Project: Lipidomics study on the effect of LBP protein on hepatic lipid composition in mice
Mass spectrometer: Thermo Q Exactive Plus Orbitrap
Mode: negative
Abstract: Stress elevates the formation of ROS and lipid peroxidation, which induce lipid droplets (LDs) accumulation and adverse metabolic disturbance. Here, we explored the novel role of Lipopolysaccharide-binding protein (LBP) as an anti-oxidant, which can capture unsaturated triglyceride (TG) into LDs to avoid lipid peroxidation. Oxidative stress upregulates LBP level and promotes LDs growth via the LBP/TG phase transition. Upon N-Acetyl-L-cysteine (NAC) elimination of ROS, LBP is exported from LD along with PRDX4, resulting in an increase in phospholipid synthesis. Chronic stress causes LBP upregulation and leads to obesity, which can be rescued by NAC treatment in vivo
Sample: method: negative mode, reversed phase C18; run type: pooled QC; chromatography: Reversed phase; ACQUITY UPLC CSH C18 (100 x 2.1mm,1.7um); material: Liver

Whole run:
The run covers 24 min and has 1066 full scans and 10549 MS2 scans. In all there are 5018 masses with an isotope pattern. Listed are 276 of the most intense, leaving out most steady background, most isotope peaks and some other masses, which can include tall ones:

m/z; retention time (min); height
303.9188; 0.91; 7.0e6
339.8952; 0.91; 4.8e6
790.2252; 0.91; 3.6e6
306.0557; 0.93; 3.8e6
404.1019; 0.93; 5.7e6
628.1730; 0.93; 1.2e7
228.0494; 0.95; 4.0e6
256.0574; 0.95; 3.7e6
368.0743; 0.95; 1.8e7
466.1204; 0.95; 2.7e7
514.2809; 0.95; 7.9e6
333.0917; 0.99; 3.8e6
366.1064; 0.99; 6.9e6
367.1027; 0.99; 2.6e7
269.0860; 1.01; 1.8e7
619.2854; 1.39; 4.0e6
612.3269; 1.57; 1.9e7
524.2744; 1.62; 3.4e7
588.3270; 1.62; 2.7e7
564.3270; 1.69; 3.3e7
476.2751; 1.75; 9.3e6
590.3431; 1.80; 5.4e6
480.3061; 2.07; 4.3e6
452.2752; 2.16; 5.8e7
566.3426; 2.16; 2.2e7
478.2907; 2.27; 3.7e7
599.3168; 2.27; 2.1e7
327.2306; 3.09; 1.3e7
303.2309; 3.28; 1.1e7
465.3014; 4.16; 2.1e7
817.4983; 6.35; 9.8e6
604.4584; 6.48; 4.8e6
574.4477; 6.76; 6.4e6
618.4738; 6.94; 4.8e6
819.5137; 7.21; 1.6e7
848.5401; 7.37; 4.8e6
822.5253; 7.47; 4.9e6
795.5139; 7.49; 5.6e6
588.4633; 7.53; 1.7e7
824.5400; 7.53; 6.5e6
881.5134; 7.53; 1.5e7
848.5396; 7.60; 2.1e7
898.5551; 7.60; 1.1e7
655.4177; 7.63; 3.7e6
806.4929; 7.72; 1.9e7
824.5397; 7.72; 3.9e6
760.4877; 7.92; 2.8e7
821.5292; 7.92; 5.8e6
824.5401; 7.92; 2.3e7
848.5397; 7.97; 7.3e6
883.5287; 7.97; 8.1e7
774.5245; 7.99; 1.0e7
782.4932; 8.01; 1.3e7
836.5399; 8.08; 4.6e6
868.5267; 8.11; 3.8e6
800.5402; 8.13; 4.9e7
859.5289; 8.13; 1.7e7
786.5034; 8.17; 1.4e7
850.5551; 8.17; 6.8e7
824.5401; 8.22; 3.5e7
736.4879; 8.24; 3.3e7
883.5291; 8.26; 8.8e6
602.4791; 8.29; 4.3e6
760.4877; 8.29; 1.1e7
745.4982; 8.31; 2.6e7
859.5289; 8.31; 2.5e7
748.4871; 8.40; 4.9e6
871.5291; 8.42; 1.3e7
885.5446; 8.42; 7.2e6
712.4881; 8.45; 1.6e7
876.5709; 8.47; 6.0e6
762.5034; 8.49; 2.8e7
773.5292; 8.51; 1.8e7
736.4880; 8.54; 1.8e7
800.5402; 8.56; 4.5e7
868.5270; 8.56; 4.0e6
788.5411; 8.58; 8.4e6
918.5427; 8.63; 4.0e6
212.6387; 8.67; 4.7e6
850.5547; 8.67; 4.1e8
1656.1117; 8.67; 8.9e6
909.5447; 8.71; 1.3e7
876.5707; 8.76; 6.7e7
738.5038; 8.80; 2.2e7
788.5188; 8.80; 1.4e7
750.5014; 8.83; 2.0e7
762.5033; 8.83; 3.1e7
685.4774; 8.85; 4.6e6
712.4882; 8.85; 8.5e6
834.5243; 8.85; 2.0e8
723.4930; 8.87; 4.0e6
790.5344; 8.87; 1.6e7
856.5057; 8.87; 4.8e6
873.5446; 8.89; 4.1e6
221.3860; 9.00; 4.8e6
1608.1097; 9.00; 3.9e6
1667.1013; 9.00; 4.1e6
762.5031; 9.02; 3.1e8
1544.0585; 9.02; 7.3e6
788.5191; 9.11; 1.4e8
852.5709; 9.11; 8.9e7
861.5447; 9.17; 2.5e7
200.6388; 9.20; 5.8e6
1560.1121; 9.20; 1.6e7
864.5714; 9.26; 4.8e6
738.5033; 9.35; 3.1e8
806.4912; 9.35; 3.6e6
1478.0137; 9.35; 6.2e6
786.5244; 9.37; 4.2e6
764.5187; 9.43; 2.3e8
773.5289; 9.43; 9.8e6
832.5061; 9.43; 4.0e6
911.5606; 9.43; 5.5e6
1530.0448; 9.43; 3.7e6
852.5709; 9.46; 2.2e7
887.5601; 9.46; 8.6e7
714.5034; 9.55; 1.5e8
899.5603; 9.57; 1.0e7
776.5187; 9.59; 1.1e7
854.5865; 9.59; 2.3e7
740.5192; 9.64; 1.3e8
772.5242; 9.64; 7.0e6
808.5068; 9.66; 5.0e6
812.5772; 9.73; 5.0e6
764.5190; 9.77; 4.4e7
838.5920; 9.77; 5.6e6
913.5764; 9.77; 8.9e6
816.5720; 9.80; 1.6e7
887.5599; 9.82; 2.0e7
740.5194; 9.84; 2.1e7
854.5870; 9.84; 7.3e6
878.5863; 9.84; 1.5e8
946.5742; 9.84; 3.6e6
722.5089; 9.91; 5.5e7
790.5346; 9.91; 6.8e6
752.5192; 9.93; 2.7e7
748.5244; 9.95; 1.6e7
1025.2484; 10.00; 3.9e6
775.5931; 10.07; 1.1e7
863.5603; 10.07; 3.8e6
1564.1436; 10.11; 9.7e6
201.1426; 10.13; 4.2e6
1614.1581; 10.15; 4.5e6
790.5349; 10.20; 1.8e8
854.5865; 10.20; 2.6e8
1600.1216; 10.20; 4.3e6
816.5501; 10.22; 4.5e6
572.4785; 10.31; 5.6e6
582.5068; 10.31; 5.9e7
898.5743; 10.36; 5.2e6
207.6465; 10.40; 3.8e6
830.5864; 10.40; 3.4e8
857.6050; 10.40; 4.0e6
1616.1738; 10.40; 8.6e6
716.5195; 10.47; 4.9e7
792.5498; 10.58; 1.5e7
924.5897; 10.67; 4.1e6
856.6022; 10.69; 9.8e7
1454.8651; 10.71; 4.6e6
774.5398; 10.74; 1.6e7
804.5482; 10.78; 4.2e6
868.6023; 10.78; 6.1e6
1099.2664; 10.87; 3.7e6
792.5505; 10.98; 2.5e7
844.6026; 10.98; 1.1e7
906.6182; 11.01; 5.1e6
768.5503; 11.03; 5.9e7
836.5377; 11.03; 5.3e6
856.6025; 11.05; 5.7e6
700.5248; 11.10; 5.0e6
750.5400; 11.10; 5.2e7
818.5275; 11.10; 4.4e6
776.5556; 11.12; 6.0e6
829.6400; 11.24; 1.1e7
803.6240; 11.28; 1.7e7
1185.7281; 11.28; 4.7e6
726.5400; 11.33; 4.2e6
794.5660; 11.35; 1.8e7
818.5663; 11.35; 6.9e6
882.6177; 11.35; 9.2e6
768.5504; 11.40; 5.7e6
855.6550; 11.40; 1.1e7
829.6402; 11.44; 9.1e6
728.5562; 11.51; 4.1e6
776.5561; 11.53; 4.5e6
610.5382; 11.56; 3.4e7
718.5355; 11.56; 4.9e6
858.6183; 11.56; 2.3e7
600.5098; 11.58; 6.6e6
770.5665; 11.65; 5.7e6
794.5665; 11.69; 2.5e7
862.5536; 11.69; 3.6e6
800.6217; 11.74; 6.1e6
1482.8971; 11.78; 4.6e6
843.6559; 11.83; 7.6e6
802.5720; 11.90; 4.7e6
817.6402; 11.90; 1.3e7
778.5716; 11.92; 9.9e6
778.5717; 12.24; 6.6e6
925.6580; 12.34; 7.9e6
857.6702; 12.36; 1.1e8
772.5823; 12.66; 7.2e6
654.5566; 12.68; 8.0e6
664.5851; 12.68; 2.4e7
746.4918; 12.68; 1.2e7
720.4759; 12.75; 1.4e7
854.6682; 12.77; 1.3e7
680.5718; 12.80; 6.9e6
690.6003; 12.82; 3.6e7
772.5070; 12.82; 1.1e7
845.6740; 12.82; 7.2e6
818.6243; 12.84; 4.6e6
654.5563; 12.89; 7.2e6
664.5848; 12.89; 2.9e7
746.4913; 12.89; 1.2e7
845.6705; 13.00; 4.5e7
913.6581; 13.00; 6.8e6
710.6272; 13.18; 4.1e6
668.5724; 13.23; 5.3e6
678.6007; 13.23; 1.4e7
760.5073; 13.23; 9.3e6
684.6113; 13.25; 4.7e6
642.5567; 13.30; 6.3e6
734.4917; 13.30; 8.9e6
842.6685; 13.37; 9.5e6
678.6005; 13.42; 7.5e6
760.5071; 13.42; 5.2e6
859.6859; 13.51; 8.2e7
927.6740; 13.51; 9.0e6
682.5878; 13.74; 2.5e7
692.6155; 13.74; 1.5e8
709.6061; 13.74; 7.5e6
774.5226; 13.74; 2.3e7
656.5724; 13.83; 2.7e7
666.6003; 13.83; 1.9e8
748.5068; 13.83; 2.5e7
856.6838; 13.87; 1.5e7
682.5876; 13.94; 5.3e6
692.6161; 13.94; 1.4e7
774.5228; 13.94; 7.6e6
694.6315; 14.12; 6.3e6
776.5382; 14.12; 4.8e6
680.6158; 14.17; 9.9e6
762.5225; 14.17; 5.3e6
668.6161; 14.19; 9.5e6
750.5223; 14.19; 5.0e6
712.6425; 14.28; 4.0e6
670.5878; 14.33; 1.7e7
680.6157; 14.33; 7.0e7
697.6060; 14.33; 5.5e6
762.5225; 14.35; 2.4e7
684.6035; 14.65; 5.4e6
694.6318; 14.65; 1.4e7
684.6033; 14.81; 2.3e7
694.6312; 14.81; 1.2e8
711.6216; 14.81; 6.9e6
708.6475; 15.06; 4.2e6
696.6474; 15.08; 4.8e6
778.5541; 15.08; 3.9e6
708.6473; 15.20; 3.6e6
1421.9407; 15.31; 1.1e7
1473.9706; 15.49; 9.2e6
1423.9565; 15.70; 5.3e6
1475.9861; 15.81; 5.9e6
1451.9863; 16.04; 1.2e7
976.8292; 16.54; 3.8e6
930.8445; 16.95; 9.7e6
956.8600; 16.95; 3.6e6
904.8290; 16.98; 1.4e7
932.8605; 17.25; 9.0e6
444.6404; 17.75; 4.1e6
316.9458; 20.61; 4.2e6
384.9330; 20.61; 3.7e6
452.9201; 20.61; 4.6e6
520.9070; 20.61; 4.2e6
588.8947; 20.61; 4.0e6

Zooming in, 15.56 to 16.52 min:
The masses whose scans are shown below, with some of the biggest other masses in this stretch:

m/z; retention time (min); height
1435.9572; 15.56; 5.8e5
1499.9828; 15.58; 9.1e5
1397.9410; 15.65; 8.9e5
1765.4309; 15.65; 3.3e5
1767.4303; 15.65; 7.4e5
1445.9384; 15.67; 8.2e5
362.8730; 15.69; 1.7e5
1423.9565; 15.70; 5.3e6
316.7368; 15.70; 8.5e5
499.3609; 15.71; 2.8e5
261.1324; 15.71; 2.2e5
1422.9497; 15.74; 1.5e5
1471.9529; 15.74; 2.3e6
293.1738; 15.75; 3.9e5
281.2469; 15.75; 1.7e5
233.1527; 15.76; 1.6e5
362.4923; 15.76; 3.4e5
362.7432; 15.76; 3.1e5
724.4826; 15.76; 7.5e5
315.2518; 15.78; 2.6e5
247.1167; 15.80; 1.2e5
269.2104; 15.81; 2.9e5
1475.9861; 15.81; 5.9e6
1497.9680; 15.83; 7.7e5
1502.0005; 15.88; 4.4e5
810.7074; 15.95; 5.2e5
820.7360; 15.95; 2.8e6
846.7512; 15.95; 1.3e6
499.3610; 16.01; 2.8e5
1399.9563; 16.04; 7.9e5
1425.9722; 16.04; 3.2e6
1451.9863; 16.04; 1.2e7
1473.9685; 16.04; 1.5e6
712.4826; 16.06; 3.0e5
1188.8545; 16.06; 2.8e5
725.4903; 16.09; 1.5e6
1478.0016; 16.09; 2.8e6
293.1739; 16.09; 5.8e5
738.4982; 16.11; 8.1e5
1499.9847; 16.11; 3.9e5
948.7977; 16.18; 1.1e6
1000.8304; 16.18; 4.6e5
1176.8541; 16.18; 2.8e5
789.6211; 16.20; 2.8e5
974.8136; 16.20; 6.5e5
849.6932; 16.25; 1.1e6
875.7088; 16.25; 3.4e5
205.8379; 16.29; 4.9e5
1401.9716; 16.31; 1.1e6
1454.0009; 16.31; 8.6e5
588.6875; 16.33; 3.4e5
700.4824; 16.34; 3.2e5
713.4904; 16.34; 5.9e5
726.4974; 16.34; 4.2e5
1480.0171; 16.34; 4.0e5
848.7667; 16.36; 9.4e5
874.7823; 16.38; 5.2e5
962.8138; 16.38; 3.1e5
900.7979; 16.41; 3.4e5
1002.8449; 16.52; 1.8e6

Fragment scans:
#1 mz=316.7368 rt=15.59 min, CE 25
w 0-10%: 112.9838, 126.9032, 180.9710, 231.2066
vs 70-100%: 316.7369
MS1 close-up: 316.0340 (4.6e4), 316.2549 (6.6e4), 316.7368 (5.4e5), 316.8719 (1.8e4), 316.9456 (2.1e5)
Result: Reads as inorganic or metal-containing ion. A better scan would help confirm this. (p = 0.78)

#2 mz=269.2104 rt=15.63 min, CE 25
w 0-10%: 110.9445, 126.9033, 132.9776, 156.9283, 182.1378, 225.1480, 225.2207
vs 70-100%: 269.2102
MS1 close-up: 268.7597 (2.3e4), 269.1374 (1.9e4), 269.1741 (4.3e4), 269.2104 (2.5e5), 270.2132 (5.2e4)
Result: Best ion formula, uncertain: C16H29O3-. A better scan would help confirm this.

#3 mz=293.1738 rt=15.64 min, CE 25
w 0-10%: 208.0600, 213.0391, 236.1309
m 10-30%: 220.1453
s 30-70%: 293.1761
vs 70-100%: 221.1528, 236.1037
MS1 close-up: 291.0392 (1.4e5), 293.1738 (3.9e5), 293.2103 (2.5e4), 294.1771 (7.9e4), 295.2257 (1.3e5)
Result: Likely formula C17H26O4 ([M-H]-, ion C17H25O4-). (p = 0.99).
Ranked candidates for C17H26O4 [M-H]-: CC(C)(C)C1=CC(O)(CCC(=O)O)C=C(C(C)(C)C)C1=O 37% | CCOC(=O)C1=CC(O)(C(C)(C)C)C(=O)C(C(C)(C)C)=C1 4% | (3,5-ditert-butyl-4-hydroxyphenyl) 3-hydroxypropanoate, CC(C)(C)c1cc(OC(=O)CCO)cc(C(C)(C)C)c1O 4% | none of these 55%

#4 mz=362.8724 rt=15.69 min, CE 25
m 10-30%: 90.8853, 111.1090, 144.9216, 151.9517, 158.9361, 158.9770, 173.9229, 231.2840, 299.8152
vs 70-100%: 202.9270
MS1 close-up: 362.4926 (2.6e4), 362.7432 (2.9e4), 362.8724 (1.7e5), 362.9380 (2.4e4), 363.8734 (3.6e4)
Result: Reads as inorganic or metal-containing ion. (p = 0.65)

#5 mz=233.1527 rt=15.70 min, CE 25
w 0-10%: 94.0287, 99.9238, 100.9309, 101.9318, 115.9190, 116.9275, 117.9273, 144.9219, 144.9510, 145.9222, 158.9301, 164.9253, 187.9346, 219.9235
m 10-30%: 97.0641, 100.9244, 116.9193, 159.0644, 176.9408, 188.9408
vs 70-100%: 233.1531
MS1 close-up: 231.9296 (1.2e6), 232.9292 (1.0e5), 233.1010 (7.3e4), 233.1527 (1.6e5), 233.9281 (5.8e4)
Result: Reads as inorganic or metal-containing ion. A better scan would help confirm this. (p = 0.78) The spectrum may be mixed.

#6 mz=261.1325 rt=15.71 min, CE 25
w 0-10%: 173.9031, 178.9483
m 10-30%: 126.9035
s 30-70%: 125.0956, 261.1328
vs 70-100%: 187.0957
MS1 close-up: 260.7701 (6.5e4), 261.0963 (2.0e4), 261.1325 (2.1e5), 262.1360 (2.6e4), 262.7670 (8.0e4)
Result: Assigned product ions: 187.0957 C9H15O4-, 125.0956 C8H13O-. The ion is C12H21O6-. (p = 0.96)

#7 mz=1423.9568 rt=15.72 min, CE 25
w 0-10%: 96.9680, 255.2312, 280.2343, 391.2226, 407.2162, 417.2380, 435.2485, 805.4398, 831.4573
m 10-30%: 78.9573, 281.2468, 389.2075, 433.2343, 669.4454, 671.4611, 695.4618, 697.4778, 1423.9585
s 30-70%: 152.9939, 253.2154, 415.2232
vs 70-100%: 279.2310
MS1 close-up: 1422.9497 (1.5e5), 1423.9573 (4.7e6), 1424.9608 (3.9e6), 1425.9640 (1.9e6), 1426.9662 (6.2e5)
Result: Assigned product ions: 415.2232 C21H36O6P-, 279.2310 C18H31O2-, 253.2154 C16H29O2-, 152.9939 C3H6O5P-. Likely formula C79H142O17P2 ([M-H]-, ion C79H141O17P2-). (p = 0.82) Likely class: Glycerophospholipids.

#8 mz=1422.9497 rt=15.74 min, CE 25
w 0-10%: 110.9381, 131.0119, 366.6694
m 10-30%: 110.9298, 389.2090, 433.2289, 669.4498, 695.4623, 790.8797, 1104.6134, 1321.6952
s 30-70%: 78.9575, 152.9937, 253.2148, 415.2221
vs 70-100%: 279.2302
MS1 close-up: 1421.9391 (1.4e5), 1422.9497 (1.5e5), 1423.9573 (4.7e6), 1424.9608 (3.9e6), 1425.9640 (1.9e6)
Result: Best ion formula, uncertain: C79H139O17P2-. (p = 0.79) Likely class: Glycerophospholipids. What was isolated is the M+1 isotope of that ion.

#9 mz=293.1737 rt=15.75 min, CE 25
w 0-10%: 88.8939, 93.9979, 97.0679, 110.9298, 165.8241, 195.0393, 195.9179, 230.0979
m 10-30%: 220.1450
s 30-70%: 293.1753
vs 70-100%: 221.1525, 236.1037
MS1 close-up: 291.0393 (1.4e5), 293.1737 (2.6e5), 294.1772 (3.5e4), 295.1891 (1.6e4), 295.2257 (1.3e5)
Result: Likely formula C17H26O4 ([M-H]-, ion C17H25O4-). (p = 0.97).
Ranked candidates for C17H26O4 [M-H]-: CC(C)(C)C1=CC(O)(CCC(=O)O)C=C(C(C)(C)C)C1=O 36% | CCOC(=O)C1=CC(O)(C(C)(C)C)C(=O)C(C(C)(C)C)=C1 4% | (3,5-ditert-butyl-4-hydroxyphenyl) 3-hydroxypropanoate, CC(C)(C)c1cc(OC(=O)CCO)cc(C(C)(C)C)c1O 4% | none of these 56%

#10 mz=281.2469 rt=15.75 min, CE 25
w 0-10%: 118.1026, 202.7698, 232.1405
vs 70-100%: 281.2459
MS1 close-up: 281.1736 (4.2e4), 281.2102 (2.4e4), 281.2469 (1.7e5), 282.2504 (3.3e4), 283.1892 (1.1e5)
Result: The ion is C18H33O2-. May be an in-source fragment.

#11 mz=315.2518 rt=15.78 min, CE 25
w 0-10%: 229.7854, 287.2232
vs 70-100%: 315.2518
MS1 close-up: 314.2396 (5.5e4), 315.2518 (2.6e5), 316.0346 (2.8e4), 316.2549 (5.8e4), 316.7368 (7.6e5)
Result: Best ion formula, uncertain: C18H35O4-. A better scan would help confirm this.

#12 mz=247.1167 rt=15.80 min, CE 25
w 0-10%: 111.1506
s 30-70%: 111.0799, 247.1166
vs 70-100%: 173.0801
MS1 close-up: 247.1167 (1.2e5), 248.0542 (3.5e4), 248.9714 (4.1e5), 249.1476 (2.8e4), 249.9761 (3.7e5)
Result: Assigned ions: 173.0801 C8H13O4-, 111.0799 C7H11O-. The ion is C11H19O6-. (p = 1.00) Likely class: Hydroxy acids and derivatives.

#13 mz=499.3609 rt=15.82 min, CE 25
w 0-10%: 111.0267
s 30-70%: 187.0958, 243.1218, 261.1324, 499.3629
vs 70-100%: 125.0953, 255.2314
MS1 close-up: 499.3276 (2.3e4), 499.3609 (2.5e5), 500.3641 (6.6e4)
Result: Peaks explained: 255.2314 C16H31O2-, 125.0953 C8H13O-. The ion is C28H51O7-. (p = 1.00) Likely class: Glycerolipids.

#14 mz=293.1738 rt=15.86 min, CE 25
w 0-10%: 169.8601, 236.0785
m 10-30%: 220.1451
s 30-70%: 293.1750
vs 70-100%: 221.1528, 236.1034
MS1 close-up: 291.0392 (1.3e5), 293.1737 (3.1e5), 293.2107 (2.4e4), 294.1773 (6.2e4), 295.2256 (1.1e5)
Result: Likely formula C17H26O4 ([M-H]-, ion C17H25O4-). (p = 0.99).
Ranked candidates for C17H26O4 [M-H]-: CC(C)(C)C1=CC(O)(CCC(=O)O)C=C(C(C)(C)C)C1=O 37% | CCOC(=O)C1=CC(O)(C(C)(C)C)C(=O)C(C(C)(C)C)=C1 4% | (3,5-ditert-butyl-4-hydroxyphenyl) 3-hydroxypropanoate, CC(C)(C)c1cc(OC(=O)CCO)cc(C(C)(C)C)c1O 4% | none of these 55%

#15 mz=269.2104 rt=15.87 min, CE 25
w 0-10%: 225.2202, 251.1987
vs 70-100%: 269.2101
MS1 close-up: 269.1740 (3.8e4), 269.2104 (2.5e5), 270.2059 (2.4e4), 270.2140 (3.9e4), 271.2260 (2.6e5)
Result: Likely formula C16H30O3 ([M-H]-, ion C16H29O3-). (p = 0.93)

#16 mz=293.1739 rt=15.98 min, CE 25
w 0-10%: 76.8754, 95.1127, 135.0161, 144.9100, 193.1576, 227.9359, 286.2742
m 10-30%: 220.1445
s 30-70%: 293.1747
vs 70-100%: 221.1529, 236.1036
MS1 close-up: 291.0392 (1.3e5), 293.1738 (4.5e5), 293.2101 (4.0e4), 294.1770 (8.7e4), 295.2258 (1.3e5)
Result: Assigned ions: 221.1529 C14H21O2-, 193.1576 C13H21O-. The ion is C17H25O4-. (p = 1.00)

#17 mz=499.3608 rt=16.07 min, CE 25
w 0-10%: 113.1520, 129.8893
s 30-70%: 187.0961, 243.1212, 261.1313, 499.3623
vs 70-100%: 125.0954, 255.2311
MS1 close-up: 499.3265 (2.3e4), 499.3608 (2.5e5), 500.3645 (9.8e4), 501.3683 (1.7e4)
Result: Assigned product ions: 255.2311 C16H31O2-, 243.1212 C12H19O5-, 187.0961 C9H15O4-, 125.0954 C8H13O-. The ion is C28H51O7-. (p = 1.00) Likely class: Glycerolipids.

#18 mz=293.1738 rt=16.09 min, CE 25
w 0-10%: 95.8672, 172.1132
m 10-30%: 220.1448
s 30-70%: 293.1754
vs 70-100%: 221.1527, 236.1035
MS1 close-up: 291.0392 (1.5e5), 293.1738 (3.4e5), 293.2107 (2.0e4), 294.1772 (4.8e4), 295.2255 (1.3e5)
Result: Likely formula C17H26O4 ([M-H]-, ion C17H25O4-). (p = 0.99).
Ranked candidates for C17H26O4 [M-H]-: CC(C)(C)C1=CC(O)(CCC(=O)O)C=C(C(C)(C)C)C1=O 37% | CCOC(=O)C1=CC(O)(C(C)(C)C)C(=O)C(C(C)(C)C)=C1 4% | (3,5-ditert-butyl-4-hydroxyphenyl) 3-hydroxypropanoate, CC(C)(C)c1cc(OC(=O)CCO)cc(C(C)(C)C)c1O 4% | none of these 55%

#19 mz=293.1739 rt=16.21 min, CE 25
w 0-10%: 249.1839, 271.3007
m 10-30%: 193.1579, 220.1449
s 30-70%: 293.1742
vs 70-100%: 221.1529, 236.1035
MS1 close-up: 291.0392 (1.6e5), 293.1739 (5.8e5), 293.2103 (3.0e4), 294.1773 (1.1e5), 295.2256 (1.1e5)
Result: Assigned product ions: 249.1839 C16H25O2-, 221.1529 C14H21O2-, 193.1579 C13H21O-. Likely formula C17H26O4 ([M-H]-, ion C17H25O4-). (p = 0.98).
Ranked candidates for C17H26O4 [M-H]-: CC(C)(C)C1=CC(O)(CCC(=O)O)C=C(C(C)(C)C)C1=O 37% | CCOC(=O)C1=CC(O)(C(C)(C)C)C(=O)C(C(C)(C)C)=C1 4% | (3,5-ditert-butyl-4-hydroxyphenyl) 3-hydroxypropanoate, CC(C)(C)c1cc(OC(=O)CCO)cc(C(C)(C)C)c1O 4% | none of these 55%

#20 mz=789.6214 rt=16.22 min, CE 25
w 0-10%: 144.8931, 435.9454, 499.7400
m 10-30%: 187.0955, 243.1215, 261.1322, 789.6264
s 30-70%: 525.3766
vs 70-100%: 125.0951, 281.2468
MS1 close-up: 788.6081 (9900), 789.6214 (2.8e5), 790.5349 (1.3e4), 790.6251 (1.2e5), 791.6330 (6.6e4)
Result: The ion is C48H85O8-. (p = 0.99) Likely class: Glycerolipids.

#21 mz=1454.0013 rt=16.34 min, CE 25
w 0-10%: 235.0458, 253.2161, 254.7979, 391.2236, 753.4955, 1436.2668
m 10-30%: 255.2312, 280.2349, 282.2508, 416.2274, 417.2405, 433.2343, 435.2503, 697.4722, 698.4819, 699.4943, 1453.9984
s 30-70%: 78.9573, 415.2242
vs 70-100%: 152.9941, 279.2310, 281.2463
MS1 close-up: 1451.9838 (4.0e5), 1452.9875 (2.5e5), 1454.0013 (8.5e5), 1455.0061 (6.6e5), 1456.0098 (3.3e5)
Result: Best ion formula, uncertain: C81H147O17P2-. The call may need more than this one scan. (p = 0.55)

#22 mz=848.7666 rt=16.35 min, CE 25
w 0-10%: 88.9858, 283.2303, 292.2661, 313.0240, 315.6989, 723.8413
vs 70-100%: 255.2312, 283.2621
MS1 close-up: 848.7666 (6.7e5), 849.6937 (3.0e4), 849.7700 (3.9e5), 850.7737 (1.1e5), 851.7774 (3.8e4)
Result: Assigned ions: 283.2621 C18H35O2-, 255.2312 C16H31O2-. The ion is C53H102NO6-. (p = 0.91) Likely class: Fatty Acyls.

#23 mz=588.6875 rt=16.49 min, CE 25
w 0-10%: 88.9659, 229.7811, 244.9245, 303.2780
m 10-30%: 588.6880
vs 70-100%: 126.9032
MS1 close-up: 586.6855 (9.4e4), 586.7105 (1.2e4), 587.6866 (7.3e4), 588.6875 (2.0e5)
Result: Reads as inorganic or metal-containing ion. A better scan would help confirm this. (p = 0.78)

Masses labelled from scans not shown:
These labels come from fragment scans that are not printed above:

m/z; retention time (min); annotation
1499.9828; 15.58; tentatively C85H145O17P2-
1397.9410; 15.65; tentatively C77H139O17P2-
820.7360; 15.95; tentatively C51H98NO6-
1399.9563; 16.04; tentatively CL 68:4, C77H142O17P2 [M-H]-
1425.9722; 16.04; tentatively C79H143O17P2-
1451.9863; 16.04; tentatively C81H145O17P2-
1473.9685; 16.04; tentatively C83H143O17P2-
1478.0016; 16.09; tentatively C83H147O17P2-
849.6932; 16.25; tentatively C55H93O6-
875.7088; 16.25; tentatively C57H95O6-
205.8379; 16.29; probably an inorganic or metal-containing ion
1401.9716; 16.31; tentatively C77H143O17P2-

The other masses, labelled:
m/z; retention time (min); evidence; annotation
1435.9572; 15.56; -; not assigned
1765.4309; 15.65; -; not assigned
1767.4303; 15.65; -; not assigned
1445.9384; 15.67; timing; probably [M+Na-2H]- of the molecule that gives 1423.9565 (C79H142O17P2)
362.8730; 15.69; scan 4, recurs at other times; probably an inorganic or metal-containing ion (perhaps background, or a peak's tail)
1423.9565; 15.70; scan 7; probably C79H142O17P2 [M-H]-
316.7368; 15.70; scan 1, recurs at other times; probably an inorganic or metal-containing ion (perhaps background, or a peak's tail)
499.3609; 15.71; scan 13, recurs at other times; C28H51O7- (perhaps background, or a peak's tail)
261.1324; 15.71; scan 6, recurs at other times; C12H21O6- (perhaps background, or a peak's tail)
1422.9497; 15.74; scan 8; perhaps an isotope peak of C79H139O17P2-
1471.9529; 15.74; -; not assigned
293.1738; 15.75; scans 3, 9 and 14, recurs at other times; probably C17H26O4 [M-H]- (perhaps background, or a peak's tail)
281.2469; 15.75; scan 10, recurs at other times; probably C18H33O2- (perhaps background, or a peak's tail)
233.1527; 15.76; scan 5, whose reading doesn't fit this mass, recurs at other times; not assigned (perhaps background, or a peak's tail)
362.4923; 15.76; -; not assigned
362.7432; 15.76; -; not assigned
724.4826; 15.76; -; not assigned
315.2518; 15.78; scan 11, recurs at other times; tentatively C18H35O4- (perhaps background, or a peak's tail)
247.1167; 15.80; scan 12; C11H19O6-
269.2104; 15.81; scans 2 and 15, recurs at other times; probably C16H30O3 [M-H]- (perhaps background, or a peak's tail)
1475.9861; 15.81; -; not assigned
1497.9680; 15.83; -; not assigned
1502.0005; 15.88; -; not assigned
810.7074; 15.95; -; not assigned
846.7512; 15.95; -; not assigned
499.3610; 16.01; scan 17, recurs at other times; C28H51O7- (perhaps background, or a peak's tail)
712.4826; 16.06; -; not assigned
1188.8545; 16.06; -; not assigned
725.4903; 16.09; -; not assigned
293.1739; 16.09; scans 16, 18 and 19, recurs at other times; probably C17H26O4 [M-H]- (perhaps background, or a peak's tail)
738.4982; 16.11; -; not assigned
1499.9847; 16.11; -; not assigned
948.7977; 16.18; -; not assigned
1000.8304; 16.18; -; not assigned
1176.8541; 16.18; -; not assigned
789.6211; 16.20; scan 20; C48H85O8-
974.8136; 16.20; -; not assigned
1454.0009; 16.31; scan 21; tentatively C81H147O17P2-
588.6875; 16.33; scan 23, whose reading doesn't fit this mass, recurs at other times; not assigned (perhaps background, or a peak's tail)
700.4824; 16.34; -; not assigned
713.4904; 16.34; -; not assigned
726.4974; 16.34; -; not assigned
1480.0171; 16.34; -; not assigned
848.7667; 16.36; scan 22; C53H102NO6-
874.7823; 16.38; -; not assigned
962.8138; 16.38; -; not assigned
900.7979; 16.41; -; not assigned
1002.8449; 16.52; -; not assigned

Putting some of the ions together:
- At 15.70 min, 2 masses probably come from one molecule, C79H142O17P2: 1423.9565 [M-H]- and 1445.9384 [M+Na-2H]-.